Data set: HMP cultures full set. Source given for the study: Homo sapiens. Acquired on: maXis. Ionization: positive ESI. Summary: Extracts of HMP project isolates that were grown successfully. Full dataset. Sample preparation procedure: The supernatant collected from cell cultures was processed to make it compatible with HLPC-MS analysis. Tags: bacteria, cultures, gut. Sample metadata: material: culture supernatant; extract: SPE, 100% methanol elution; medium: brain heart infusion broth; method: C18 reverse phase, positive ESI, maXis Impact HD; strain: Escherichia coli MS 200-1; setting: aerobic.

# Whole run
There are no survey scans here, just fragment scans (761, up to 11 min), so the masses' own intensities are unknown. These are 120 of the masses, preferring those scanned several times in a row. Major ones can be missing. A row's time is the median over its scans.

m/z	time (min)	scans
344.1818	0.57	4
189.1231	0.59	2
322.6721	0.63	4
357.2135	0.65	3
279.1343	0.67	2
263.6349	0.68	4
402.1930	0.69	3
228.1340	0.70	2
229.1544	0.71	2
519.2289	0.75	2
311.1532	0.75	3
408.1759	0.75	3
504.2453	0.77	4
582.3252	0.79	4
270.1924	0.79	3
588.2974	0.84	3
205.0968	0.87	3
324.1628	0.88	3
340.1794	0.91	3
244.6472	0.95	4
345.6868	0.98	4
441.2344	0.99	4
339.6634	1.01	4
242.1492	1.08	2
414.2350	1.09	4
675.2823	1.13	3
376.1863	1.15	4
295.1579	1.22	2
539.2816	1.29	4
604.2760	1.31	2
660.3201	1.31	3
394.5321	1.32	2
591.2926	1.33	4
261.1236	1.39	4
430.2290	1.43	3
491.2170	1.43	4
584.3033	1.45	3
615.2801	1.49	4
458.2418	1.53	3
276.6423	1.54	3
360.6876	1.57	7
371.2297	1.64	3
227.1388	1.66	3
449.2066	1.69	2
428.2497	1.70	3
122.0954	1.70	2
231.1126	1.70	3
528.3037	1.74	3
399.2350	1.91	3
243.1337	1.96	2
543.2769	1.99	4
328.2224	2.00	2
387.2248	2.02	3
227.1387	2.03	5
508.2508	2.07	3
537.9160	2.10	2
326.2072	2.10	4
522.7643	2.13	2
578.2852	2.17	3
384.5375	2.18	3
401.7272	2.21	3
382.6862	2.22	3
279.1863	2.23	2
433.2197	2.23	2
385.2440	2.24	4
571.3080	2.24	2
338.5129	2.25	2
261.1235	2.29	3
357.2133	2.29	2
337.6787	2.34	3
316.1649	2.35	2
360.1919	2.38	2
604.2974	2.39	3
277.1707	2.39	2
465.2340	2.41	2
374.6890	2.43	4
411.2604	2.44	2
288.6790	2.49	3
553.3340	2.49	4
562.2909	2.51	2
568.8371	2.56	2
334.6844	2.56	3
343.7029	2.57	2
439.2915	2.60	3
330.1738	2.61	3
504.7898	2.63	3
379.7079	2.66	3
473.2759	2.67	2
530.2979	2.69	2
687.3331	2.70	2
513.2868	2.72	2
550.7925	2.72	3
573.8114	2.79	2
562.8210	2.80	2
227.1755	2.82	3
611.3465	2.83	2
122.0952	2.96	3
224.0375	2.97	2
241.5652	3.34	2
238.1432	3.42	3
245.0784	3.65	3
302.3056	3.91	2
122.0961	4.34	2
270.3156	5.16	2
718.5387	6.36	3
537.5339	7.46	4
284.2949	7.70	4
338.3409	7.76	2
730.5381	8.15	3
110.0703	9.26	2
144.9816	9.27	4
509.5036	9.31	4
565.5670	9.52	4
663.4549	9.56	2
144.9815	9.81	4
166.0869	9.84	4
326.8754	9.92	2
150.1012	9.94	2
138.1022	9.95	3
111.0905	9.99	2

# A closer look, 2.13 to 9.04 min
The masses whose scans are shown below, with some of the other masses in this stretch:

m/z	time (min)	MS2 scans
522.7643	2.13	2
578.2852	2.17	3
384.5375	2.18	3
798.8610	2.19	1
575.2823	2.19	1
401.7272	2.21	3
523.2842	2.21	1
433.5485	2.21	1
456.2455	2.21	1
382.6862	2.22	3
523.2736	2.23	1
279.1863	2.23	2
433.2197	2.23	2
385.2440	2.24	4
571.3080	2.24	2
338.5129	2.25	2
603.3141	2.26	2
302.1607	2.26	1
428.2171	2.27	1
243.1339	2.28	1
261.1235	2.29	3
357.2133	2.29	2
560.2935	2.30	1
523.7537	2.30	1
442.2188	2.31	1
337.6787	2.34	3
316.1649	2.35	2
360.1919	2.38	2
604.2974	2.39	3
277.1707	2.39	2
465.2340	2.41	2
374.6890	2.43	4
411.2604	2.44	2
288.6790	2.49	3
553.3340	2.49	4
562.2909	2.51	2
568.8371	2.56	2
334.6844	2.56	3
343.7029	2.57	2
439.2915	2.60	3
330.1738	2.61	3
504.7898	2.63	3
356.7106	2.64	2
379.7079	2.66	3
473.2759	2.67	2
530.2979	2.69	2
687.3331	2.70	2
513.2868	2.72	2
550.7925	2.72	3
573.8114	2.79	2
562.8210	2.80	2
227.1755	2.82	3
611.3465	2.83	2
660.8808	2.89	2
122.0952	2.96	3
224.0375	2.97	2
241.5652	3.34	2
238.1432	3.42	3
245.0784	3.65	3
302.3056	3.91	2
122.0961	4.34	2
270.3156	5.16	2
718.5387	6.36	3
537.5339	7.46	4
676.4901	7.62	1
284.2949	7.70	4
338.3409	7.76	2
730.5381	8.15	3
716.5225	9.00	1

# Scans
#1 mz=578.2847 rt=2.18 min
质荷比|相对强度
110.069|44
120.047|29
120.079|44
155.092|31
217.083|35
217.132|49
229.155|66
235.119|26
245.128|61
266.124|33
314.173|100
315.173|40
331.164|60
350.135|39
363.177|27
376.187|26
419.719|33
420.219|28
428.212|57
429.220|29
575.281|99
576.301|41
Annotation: C24H44N5O9S+; most likely C24H43N5O9S as [M+H]+. No structure assigned. This scan alone may not settle the call. (p = 0.78).
Assigned peaks:
429.220 = C20H33N2O8+ (C4H11N3OS lost)
331.164 = C10H27N4O6S+
245.128 = C14H17N2O2+
235.119 = C11H15N4O2+
229.155 = C11H21N2O3+
217.132 = C13H17N2O+
217.083 = C11H11N3O2+•
155.092 = C6H11N4O+
120.047 = C4H10NOS+

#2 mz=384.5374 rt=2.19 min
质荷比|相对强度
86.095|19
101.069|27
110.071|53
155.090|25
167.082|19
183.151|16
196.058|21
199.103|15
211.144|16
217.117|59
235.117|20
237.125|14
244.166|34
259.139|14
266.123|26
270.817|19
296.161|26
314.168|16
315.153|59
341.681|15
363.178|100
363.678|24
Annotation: By mass alone: 86.095 C5H12N+. Commonly read as 86.095 (leucine or isoleucine immonium), though other structures fit.

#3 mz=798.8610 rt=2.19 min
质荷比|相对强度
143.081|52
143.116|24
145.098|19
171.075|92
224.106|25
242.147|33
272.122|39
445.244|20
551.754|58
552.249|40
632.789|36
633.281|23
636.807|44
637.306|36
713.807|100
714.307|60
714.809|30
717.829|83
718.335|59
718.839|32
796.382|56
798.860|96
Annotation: Precursor loses C6H10O5 to 636.807.

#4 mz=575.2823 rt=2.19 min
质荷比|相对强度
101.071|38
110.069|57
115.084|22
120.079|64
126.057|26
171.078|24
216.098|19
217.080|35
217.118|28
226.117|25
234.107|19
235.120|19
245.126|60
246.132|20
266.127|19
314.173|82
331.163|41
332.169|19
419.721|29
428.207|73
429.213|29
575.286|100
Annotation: Tentatively NC(=O)CCC(NC(=O)C1CCCN1C(=O)C1CCCN1C(=O)C(N)Cc1ccccc1)C(=O)NC(CO)C(=O)O or a related isomer (C27H38N6O8, [M+H]+). (p = 0.70). Class: Polypeptides. This scan alone may not settle the call.
Assigned peaks:
575.286 = C27H39N6O8+ (precursor)
429.213 = C22H29N4O5+ (C5H10N2O3 lost)
331.163 = C18H23N2O4+
266.127 = C16H16N3O+
234.107 = C8H16N3O5+
226.117 = C10H16N3O3+
216.098 = C8H14N3O4+
171.078 = C10H9N3+•
101.071 = C4H9N2O+

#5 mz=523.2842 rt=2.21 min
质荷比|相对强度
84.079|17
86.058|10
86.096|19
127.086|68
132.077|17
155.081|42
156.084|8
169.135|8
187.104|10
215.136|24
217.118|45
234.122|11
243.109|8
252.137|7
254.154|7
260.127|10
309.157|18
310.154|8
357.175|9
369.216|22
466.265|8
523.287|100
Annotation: C24H39N6O7+; most likely C24H38N6O7 as [M+H]+. No structure assigned. (p = 0.80). Class: Polypeptides.
Assigned peaks:
523.287 = C24H39N6O7+ (precursor)
466.265 = C22H36N5O6+ (C2H3NO lost)
369.216 = C22H29N2O3+ (C2H10N4O4 lost)
357.175 = C15H25N4O6+ (C9H14N2O lost)
310.154 = C20H22O3+•
260.127 = C15H18NO3+
254.154 = C17H20NO+
252.137 = C17H18NO+
243.109 = C9H15N4O4+
234.122 = C12H16N3O2+
155.081 = C7H11N2O2+
132.077 = C4H10N3O2+
127.086 = C6H11N2O+
86.096 = C5H12N+
Ranked candidates for C24H38N6O7 [M+H]+:
CC(C)C(NC(=O)C1CCCN1C(=O)CNC(=O)C1CCCN1C(=O)C1CCCN1C(=O)CN)C(=O)O (in silico), p=0.14
none of these, p=0.86

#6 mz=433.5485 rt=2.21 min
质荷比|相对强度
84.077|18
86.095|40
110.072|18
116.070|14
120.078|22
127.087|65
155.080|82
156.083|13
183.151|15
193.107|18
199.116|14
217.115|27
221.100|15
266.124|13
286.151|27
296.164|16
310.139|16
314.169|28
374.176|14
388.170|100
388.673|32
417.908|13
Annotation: By mass alone: 127.087 C6H11N2O+, 116.070 C5H10NO2+.

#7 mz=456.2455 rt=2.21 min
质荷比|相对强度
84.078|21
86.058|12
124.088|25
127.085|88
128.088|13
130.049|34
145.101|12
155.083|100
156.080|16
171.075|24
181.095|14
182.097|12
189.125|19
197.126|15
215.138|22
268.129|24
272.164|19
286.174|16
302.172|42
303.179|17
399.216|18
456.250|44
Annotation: C20H34N5O7+; most likely C20H33N5O7 as [M+H]+. No structure assigned. (p = 0.89). Class: Polypeptides. This scan alone may not settle the call.
Assigned peaks:
286.174 = C13H24N3O4+ (C7H10N2O3 lost)
272.164 = C17H22NO2+ (C3H12N4O5 lost)
268.129 = C12H18N3O4+ (C8H16N2O3 lost)
215.138 = C10H19N2O3+
197.126 = C8H15N5O+•
189.125 = C11H15N3+•
182.097 = C13H12N+
171.075 = C7H11N2O3+
156.080 = C11H10N+
145.101 = C11H13+
130.049 = C5H8NO3+

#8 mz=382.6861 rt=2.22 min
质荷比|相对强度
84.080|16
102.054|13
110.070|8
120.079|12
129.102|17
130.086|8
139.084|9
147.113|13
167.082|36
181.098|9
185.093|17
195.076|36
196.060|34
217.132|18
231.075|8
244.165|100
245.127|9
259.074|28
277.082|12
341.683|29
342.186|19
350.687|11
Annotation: By mass alone: 102.054 C4H8NO2+, 84.080 C5H10N+. Commonly read as 84.080 (lysine or pipecolate immonium), though other structures fit.

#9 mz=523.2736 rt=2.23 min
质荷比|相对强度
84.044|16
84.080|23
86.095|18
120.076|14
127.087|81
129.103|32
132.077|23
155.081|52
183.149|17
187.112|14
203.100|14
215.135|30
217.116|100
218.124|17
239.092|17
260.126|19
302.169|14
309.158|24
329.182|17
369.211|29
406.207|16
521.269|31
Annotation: By mass alone: 129.103 C6H13N2O+, 86.095 C5H12N+, 84.080 C5H10N+, 84.044 C4H6NO+. Commonly read as 86.095 (leucine or isoleucine immonium), 84.080 (lysine or pipecolate immonium), 84.044 (glutamate or glutamine fragment), though other structures fit.

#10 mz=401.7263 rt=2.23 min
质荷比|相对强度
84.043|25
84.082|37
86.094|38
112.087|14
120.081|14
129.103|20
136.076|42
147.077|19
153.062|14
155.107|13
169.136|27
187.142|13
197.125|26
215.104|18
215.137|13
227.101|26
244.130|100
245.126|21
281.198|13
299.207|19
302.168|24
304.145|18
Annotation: By mass alone: 129.103 C6H13N2O+, 120.081 C8H10N+, 84.082 C5H10N+. Commonly read as 84.082 (lysine or pipecolate immonium), though other structures fit.

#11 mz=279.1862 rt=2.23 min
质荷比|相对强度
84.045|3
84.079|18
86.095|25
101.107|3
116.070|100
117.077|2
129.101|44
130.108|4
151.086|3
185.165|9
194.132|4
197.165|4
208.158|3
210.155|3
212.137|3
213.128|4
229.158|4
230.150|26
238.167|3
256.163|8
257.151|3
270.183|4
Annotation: Ion formula probably C19H23N2+. This scan alone may not settle the call. Some main peaks are unassigned, so the spectrum may be mixed.

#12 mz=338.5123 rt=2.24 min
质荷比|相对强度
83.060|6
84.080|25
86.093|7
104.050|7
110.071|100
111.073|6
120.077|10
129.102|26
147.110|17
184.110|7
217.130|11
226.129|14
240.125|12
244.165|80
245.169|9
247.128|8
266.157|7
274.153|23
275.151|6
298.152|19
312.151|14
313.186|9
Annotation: By mass alone: 104.050 C7H6N+, 84.080 C5H10N+. Commonly read as 84.080 (lysine or pipecolate immonium), though other structures fit.

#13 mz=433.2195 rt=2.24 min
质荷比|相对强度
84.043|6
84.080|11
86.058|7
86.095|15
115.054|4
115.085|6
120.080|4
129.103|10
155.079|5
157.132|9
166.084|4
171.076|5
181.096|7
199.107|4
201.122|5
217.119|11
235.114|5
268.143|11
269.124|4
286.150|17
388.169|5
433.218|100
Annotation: C20H29N6O5+; most likely C20H28N6O5 as [M+H]+. No structure assigned. This scan alone may not settle the call. (p = 0.88).
Assigned peaks:
433.218 = C20H29N6O5+ (precursor)
286.150 = C11H20N5O4+ (C9H9NO lost)
269.124 = C11H17N4O4+ (C9H12N2O lost)
268.143 = C16H18N3O+ (C4H11N3O4 lost)
235.114 = C6H15N6O4+ (C14H14O lost)
201.122 = C9H17N2O3+
199.107 = C9H15N2O3+
181.096 = C9H13N2O2+
171.076 = C7H11N2O3+
155.079 = C5H9N5O+•
120.080 = C8H10N+
115.054 = C9H7+
86.095 = C5H12N+
84.080 = C5H10N+
Ranked candidates:
N=C(N)NCCCC(NC(=O)C1CCC(=O)N1)C(=O)NC(Cc1ccccc1)C(=O)O as [M+H]+ (in silico), p=0.11
Glu-Arg-Phe, NC(N)=NCCCC(NC(=O)C(N)CCC(=O)O)C(=O)NC(Cc1ccccc1)C(=O)O as [M+H-H2O]+, p=0.03
none of these, p=0.86

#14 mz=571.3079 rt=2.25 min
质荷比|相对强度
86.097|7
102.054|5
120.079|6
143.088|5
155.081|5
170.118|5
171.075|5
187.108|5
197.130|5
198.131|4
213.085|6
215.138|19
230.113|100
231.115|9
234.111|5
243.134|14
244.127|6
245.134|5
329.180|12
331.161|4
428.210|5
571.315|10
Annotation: Ion formula probably C25H43N6O9+. (p = 0.57).
Assigned peaks:
428.210 = C18H30N5O7+ (C7H13NO2 lost)
331.161 = C13H23N4O6+
245.134 = C8H17N6O3+
230.113 = C9H16N3O4+
215.138 = C10H19N2O3+
187.108 = C8H15N2O3+
171.075 = C7H11N2O3+
170.118 = C9H16NO2+
155.081 = C7H11N2O2+
120.079 = C8H10N+
86.097 = C5H12N+
Ranked candidates for C25H42N6O9 [M+H]+:
CCC(C)C(NC(=O)C(N)CCC(=O)O)C(=O)NC(C(=O)N1CCCC1C(=O)NC(CC(N)=O)C(=O)O)C(C)C, p=0.29
none of these, p=0.71

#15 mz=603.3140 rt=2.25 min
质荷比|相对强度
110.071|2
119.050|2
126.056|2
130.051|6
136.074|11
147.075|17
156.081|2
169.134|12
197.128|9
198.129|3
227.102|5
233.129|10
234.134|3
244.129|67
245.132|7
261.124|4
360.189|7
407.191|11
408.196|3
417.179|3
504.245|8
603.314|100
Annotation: [M+H]+ of C29H42N6O8; probably CC(C)C(N)C(=O)N1CCCC1C(=O)NC(Cc1ccc(O)cc1)C(=O)N1CCCC1C(=O)NC(CCC(N)=O)C(=O)O or a near isomer. (p = 0.76). Class: Polypeptides.
Assigned peaks:
603.314 = C29H43N6O8+ (precursor)
504.245 = C24H34N5O7+ (C5H9NO lost)
407.191 = C19H27N4O6+ (C10H16N2O2 lost)
261.124 = C14H17N2O3+
244.129 = C10H18N3O4+
233.129 = C13H17N2O2+
197.128 = C10H17N2O2+
169.134 = C9H17N2O+
147.075 = C5H11N2O3+
130.051 = C5H8NO3+

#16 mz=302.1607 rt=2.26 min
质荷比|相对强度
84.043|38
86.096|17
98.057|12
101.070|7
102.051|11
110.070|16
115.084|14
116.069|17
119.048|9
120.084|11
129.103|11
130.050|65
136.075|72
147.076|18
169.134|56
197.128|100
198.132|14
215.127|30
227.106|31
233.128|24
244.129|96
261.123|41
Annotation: By mass alone: 169.134 C9H17N2O+, 130.050 C5H8NO3+, 129.103 C6H13N2O+, 101.070 C4H9N2O+, 86.096 C5H12N+. Commonly read as 86.096 (leucine or isoleucine immonium), though other structures fit.

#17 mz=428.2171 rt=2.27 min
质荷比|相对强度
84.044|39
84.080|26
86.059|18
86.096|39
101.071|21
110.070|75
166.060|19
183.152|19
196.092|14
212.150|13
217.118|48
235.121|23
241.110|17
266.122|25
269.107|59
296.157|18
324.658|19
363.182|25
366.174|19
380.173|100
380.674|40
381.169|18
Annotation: By mass alone: 101.071 C4H9N2O+, 86.096 C5H12N+, 86.059 C4H8NO+, 84.080 C5H10N+, 84.044 C4H6NO+. Commonly read as 86.096 (leucine or isoleucine immonium), 84.080 (lysine or pipecolate immonium), 84.044 (glutamate or glutamine fragment), though other structures fit.

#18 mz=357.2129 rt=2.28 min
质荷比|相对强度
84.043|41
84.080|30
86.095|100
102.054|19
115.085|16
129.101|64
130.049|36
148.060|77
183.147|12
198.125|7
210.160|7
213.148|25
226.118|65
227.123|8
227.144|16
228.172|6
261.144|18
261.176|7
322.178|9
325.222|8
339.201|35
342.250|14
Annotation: C16H29N4O5+; most likely C16H28N4O5 as [M+H]+. No structure assigned. (p = 0.87).
Assigned peaks:
339.201 = C16H27N4O4+ (H2O lost)
322.178 = C16H24N3O4+ (H2O + NH3 lost)
261.144 = C11H21N2O5+ (C5H8N2 lost)
226.118 = C10H16N3O3+ (C6H13NO2 lost)
213.148 = C12H21O3+ (C4H8N4O2 lost)
210.160 = C11H20N3O+ (C5H9NO4 lost)
148.060 = C5H10NO4+
130.049 = C5H8NO3+
129.101 = C6H13N2O+
115.085 = C5H11N2O+
102.054 = C4H8NO2+
86.095 = C5H12N+
84.080 = C5H10N+
84.043 = C4H6NO+

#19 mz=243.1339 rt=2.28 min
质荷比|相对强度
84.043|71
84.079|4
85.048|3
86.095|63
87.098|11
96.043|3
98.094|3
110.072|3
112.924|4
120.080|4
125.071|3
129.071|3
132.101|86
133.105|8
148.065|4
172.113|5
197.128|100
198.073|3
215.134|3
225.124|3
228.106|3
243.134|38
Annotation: C11H19N2O4+; most likely C11H18N2O4 as [M+H]+. No structure assigned. (p = 0.80). Class: Carboxylic acids and derivatives. This scan alone may not settle the call.
Assigned peaks:
243.134 = C11H19N2O4+ (precursor)
197.128 = C10H17N2O2+ (CH2O2 lost)
132.101 = C6H14NO2+ (C5H5NO2 lost)
Ranked candidates for C11H18N2O4 [M+H]+:
Pyroglutamylleucine, CC(C)CC(NC(=O)C1CCC(=O)N1)C(=O)O, p=0.12
PyroglutamylIsoleucine, CCC(C)C(NC(=O)C1CCC(=O)N1)C(=O)O, p=0.05
none of these, p=0.83

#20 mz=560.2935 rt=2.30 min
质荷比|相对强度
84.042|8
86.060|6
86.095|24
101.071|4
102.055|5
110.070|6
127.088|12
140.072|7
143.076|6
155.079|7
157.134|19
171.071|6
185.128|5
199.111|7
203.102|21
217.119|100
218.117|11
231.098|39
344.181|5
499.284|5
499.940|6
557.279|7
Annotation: C24H42N5O10+; most likely C24H41N5O10 as [M+H]+. No structure assigned. (p = 0.92). Class: Polypeptides. This scan alone may not settle the call.
Assigned peaks:
344.181 = C15H26N3O6+
231.098 = C9H15N2O5+
218.117 = C13H16NO2+
217.119 = C9H17N2O4+
203.102 = C8H15N2O4+
199.111 = C14H15O+
185.128 = C9H17N2O2+
157.134 = C8H17N2O+
110.070 = C5H8N3+
102.055 = C4H8NO2+
101.071 = C4H9N2O+
86.095 = C5H12N+
86.060 = C4H8NO+
Ranked candidates for C24H41N5O10 [M+H]+:
CCC(C)C(NC(=O)C(CCC(=O)O)NC(=O)C(N)C(C)O)C(=O)N1CCCC1C(=O)NC(C(=O)O)C(C)O (in silico), p=0.11
CC(C)CC(NC(=O)C(CCC(=O)O)NC(=O)C(N)C(C)O)C(=O)N1CCCC1C(=O)NC(C(=O)O)C(C)O (in silico), p=0.07
none of these, p=0.82

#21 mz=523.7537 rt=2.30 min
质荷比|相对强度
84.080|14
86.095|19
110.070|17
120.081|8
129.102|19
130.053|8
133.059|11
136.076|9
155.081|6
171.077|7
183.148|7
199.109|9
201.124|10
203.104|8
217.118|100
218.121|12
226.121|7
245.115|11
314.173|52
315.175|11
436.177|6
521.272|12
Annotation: By mass alone: 120.081 C8H10N+, 86.095 C5H12N+, 84.080 C5H10N+. Commonly read as 86.095 (leucine or isoleucine immonium), though other structures fit.

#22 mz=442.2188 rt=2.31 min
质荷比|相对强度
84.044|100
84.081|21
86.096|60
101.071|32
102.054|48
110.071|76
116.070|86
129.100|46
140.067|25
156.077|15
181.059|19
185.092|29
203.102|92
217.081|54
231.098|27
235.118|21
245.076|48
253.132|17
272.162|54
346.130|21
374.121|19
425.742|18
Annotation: By mass alone: 116.070 C5H10NO2+, 102.054 C4H8NO2+, 101.071 C4H9N2O+, 86.096 C5H12N+, 84.081 C5H10N+, 84.044 C4H6NO+. Commonly read as 86.096 (leucine or isoleucine immonium), 84.081 (lysine or pipecolate immonium), 84.044 (glutamate or glutamine fragment), though other structures fit. Ranked ion formulas (unconfirmed): C20H32N3O8+, score 0.11.

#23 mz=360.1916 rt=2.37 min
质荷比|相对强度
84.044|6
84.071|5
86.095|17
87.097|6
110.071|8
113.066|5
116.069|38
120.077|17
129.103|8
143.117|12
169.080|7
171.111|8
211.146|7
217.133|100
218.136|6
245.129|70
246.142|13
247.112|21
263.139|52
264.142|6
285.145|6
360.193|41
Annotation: C19H26N3O4+; most likely C19H25N3O4 as [M+H]+. No structure assigned. (p = 0.91). Class: Polypeptides.
Assigned peaks:
360.193 = C19H26N3O4+ (precursor)
263.139 = C14H19N2O3+ (C5H7NO lost)
247.112 = C18H15O+
245.129 = C14H17N2O2+ (C5H9NO2 lost)
217.133 = C13H17N2O+ (C6H9NO3 lost)
143.117 = C7H15N2O+
120.077 = C3H10N3O2+
116.069 = C5H10NO2+
110.071 = C5H8N3+
86.095 = C5H12N+
84.044 = C4H6NO+
Ranked candidates for C19H25N3O4 [M+H]+:
Pro-Phe-Pro, O=C(NC(Cc1ccccc1)C(=O)N1CCCC1C(=O)O)C1CCCN1, p=0.45
none of these, p=0.55

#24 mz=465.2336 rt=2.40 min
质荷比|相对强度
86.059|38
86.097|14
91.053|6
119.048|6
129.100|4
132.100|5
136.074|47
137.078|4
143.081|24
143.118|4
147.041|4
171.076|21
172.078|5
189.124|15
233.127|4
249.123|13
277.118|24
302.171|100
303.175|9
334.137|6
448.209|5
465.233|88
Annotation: C22H33N4O7+; most likely C22H32N4O7 as [M+H]+. No structure assigned. (p = 0.96). Class: Carboxylic acids and derivatives.
Assigned peaks:
465.233 = C22H33N4O7+ (precursor)
448.209 = C22H30N3O7+ (NH3 lost)
334.137 = C16H20N3O5+ (C6H13NO2 lost)
302.171 = C13H24N3O5+ (C9H9NO2 lost)
277.118 = C14H17N2O4+ (C8H16N2O3 lost)
249.123 = C13H17N2O3+
189.124 = C8H17N2O3+
171.076 = C7H11N2O3+
143.081 = C6H11N2O2+
91.053 = C7H7+
86.097 = C5H12N+
86.059 = C4H8NO+

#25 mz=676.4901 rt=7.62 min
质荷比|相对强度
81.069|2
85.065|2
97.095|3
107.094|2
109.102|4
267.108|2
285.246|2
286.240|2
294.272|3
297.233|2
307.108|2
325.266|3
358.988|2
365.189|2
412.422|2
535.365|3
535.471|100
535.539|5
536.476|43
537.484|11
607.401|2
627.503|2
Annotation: Fragments are those of a phosphatidylethanolamine. Mass fits PE 31:1, C36H70NO8P, as [M+H]+.
Assigned peaks:
537.484 = C34H65O4+ (C2H6NO4P lost)
535.471 = C34H63O4+ (C2H8NO4P lost)

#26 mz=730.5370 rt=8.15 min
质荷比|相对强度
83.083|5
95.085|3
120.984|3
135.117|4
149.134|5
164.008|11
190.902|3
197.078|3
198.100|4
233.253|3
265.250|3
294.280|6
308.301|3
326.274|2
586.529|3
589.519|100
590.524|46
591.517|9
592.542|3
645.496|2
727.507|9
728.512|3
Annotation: Level 3: PE 35:2 | C40H76NO8P | [M+H]+.
Assigned peaks:
589.519 = C38H69O4+ (C2H8NO4P lost)
294.280 = C19H36NO+
135.117 = C10H15+

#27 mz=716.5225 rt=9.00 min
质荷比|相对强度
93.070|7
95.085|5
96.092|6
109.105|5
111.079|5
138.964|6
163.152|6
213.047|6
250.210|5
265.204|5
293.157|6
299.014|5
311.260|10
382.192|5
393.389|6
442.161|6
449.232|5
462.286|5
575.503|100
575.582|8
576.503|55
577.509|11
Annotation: PE 34:2, C39H74NO8P, [M+H]+; phosphatidylethanolamine by its class-specific fragments.
Assigned peaks:
575.503 = C37H67O4+ (C2H8NO4P lost)
449.232 = C21H38O8P+
311.260 = C22H33N+•
111.079 = C7H11O+
95.085 = C7H11+
93.070 = C7H9+

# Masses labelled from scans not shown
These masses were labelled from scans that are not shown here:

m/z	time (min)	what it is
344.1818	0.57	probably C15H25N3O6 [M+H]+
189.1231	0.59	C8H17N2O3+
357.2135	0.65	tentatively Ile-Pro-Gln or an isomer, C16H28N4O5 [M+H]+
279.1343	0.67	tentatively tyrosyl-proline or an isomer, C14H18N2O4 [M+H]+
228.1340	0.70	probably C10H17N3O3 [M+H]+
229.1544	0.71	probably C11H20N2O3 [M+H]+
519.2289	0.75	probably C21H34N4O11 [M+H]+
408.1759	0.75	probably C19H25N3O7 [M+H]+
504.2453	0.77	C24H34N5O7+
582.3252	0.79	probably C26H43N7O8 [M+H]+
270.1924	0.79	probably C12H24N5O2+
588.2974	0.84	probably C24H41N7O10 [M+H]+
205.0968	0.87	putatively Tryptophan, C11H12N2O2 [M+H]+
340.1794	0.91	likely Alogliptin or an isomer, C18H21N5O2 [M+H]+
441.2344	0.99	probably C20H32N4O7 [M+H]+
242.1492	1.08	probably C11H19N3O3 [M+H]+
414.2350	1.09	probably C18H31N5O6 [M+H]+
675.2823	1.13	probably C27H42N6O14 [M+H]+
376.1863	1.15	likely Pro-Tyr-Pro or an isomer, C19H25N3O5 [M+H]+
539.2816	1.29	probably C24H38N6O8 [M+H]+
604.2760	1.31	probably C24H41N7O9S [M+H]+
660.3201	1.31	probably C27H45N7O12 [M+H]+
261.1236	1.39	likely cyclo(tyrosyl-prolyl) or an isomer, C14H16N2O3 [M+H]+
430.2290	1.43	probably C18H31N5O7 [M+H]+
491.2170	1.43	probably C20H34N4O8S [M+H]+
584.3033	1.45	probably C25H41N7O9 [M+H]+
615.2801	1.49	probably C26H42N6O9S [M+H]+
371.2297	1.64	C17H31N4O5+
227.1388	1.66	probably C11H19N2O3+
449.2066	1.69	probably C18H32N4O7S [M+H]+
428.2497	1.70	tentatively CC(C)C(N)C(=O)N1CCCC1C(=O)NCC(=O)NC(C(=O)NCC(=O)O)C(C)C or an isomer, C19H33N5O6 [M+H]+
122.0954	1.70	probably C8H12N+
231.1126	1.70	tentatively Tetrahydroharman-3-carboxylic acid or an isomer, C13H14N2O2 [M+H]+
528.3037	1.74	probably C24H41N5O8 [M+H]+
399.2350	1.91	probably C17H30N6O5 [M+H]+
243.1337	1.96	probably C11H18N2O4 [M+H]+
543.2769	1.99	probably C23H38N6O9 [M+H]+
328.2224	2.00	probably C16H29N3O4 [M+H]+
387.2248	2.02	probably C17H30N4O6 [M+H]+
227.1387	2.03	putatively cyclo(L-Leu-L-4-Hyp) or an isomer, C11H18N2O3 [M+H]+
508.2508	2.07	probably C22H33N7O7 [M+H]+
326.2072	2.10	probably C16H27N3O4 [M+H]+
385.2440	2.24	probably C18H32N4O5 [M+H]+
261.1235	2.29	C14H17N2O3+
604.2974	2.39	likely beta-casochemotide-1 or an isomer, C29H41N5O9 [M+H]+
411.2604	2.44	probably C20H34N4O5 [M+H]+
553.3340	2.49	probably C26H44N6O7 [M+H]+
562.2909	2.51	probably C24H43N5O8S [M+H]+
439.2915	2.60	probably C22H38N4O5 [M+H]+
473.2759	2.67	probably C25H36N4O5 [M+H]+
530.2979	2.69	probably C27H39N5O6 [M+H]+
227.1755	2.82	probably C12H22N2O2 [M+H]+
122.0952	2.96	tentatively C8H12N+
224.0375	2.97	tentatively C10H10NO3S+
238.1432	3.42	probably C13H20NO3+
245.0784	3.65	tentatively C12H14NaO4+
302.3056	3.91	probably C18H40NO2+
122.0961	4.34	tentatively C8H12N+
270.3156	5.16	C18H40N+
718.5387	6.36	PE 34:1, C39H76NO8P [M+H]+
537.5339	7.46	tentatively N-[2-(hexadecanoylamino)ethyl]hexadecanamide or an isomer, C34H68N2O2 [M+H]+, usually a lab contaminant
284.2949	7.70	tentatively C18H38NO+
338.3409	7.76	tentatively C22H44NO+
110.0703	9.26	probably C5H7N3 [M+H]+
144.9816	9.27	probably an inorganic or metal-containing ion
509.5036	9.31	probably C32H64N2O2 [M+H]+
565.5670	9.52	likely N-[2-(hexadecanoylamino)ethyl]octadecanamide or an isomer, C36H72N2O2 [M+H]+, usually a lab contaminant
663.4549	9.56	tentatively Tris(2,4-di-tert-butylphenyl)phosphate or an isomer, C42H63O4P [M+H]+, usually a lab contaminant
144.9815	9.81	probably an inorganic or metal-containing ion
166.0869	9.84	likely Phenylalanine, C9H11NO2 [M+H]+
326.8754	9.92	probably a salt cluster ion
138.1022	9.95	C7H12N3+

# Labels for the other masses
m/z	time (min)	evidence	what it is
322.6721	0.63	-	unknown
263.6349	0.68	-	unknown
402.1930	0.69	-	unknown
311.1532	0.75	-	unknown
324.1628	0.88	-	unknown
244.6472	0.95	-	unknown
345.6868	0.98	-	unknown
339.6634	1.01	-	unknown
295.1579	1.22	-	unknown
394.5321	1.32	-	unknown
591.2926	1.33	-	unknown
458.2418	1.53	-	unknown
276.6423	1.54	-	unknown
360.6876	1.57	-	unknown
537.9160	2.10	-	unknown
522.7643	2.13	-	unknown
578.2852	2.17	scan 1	probably C24H43N5O9S [M+H]+
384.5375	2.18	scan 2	unknown
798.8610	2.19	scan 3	unknown
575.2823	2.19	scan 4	tentatively NC(=O)CCC(NC(=O)C1CCCN1C(=O)C1CCCN1C(=O)C(N)Cc1ccccc1)C(=O)NC(CO)C(=O)O or an isomer, C27H38N6O8 [M+H]+
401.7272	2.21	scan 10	unknown
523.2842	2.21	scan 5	probably C24H38N6O7 [M+H]+
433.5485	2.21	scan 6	unknown
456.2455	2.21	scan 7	probably C20H33N5O7 [M+H]+
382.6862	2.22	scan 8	unknown
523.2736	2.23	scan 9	unknown
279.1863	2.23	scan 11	tentatively C19H23N2+ (the spectrum may be mixed)
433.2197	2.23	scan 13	probably C20H28N6O5 [M+H]+
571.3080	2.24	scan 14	tentatively C25H43N6O9+
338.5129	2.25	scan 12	unknown
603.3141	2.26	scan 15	likely CC(C)C(N)C(=O)N1CCCC1C(=O)NC(Cc1ccc(O)cc1)C(=O)N1CCCC1C(=O)NC(CCC(N)=O)C(=O)O or an isomer, C29H42N6O8 [M+H]+
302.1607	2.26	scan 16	unknown
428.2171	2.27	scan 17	unknown
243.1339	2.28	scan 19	probably C11H18N2O4 [M+H]+
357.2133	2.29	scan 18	probably C16H28N4O5 [M+H]+
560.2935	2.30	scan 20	probably C24H41N5O10 [M+H]+
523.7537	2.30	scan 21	unknown
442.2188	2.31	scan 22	unknown
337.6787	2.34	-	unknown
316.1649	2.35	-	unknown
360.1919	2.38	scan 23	probably C19H25N3O4 [M+H]+
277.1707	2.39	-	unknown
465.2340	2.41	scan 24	probably C22H32N4O7 [M+H]+
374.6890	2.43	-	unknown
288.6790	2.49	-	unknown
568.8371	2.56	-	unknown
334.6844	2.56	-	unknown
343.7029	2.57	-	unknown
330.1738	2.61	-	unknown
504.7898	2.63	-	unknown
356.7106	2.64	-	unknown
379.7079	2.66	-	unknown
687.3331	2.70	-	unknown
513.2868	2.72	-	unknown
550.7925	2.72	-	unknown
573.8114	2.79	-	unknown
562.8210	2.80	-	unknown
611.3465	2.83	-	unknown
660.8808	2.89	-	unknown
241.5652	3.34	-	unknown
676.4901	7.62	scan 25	PE 31:1, C36H70NO8P [M+H]+
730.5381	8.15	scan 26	PE 35:2, C40H76NO8P [M+H]+
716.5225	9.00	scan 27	PE 34:2, C39H74NO8P [M+H]+
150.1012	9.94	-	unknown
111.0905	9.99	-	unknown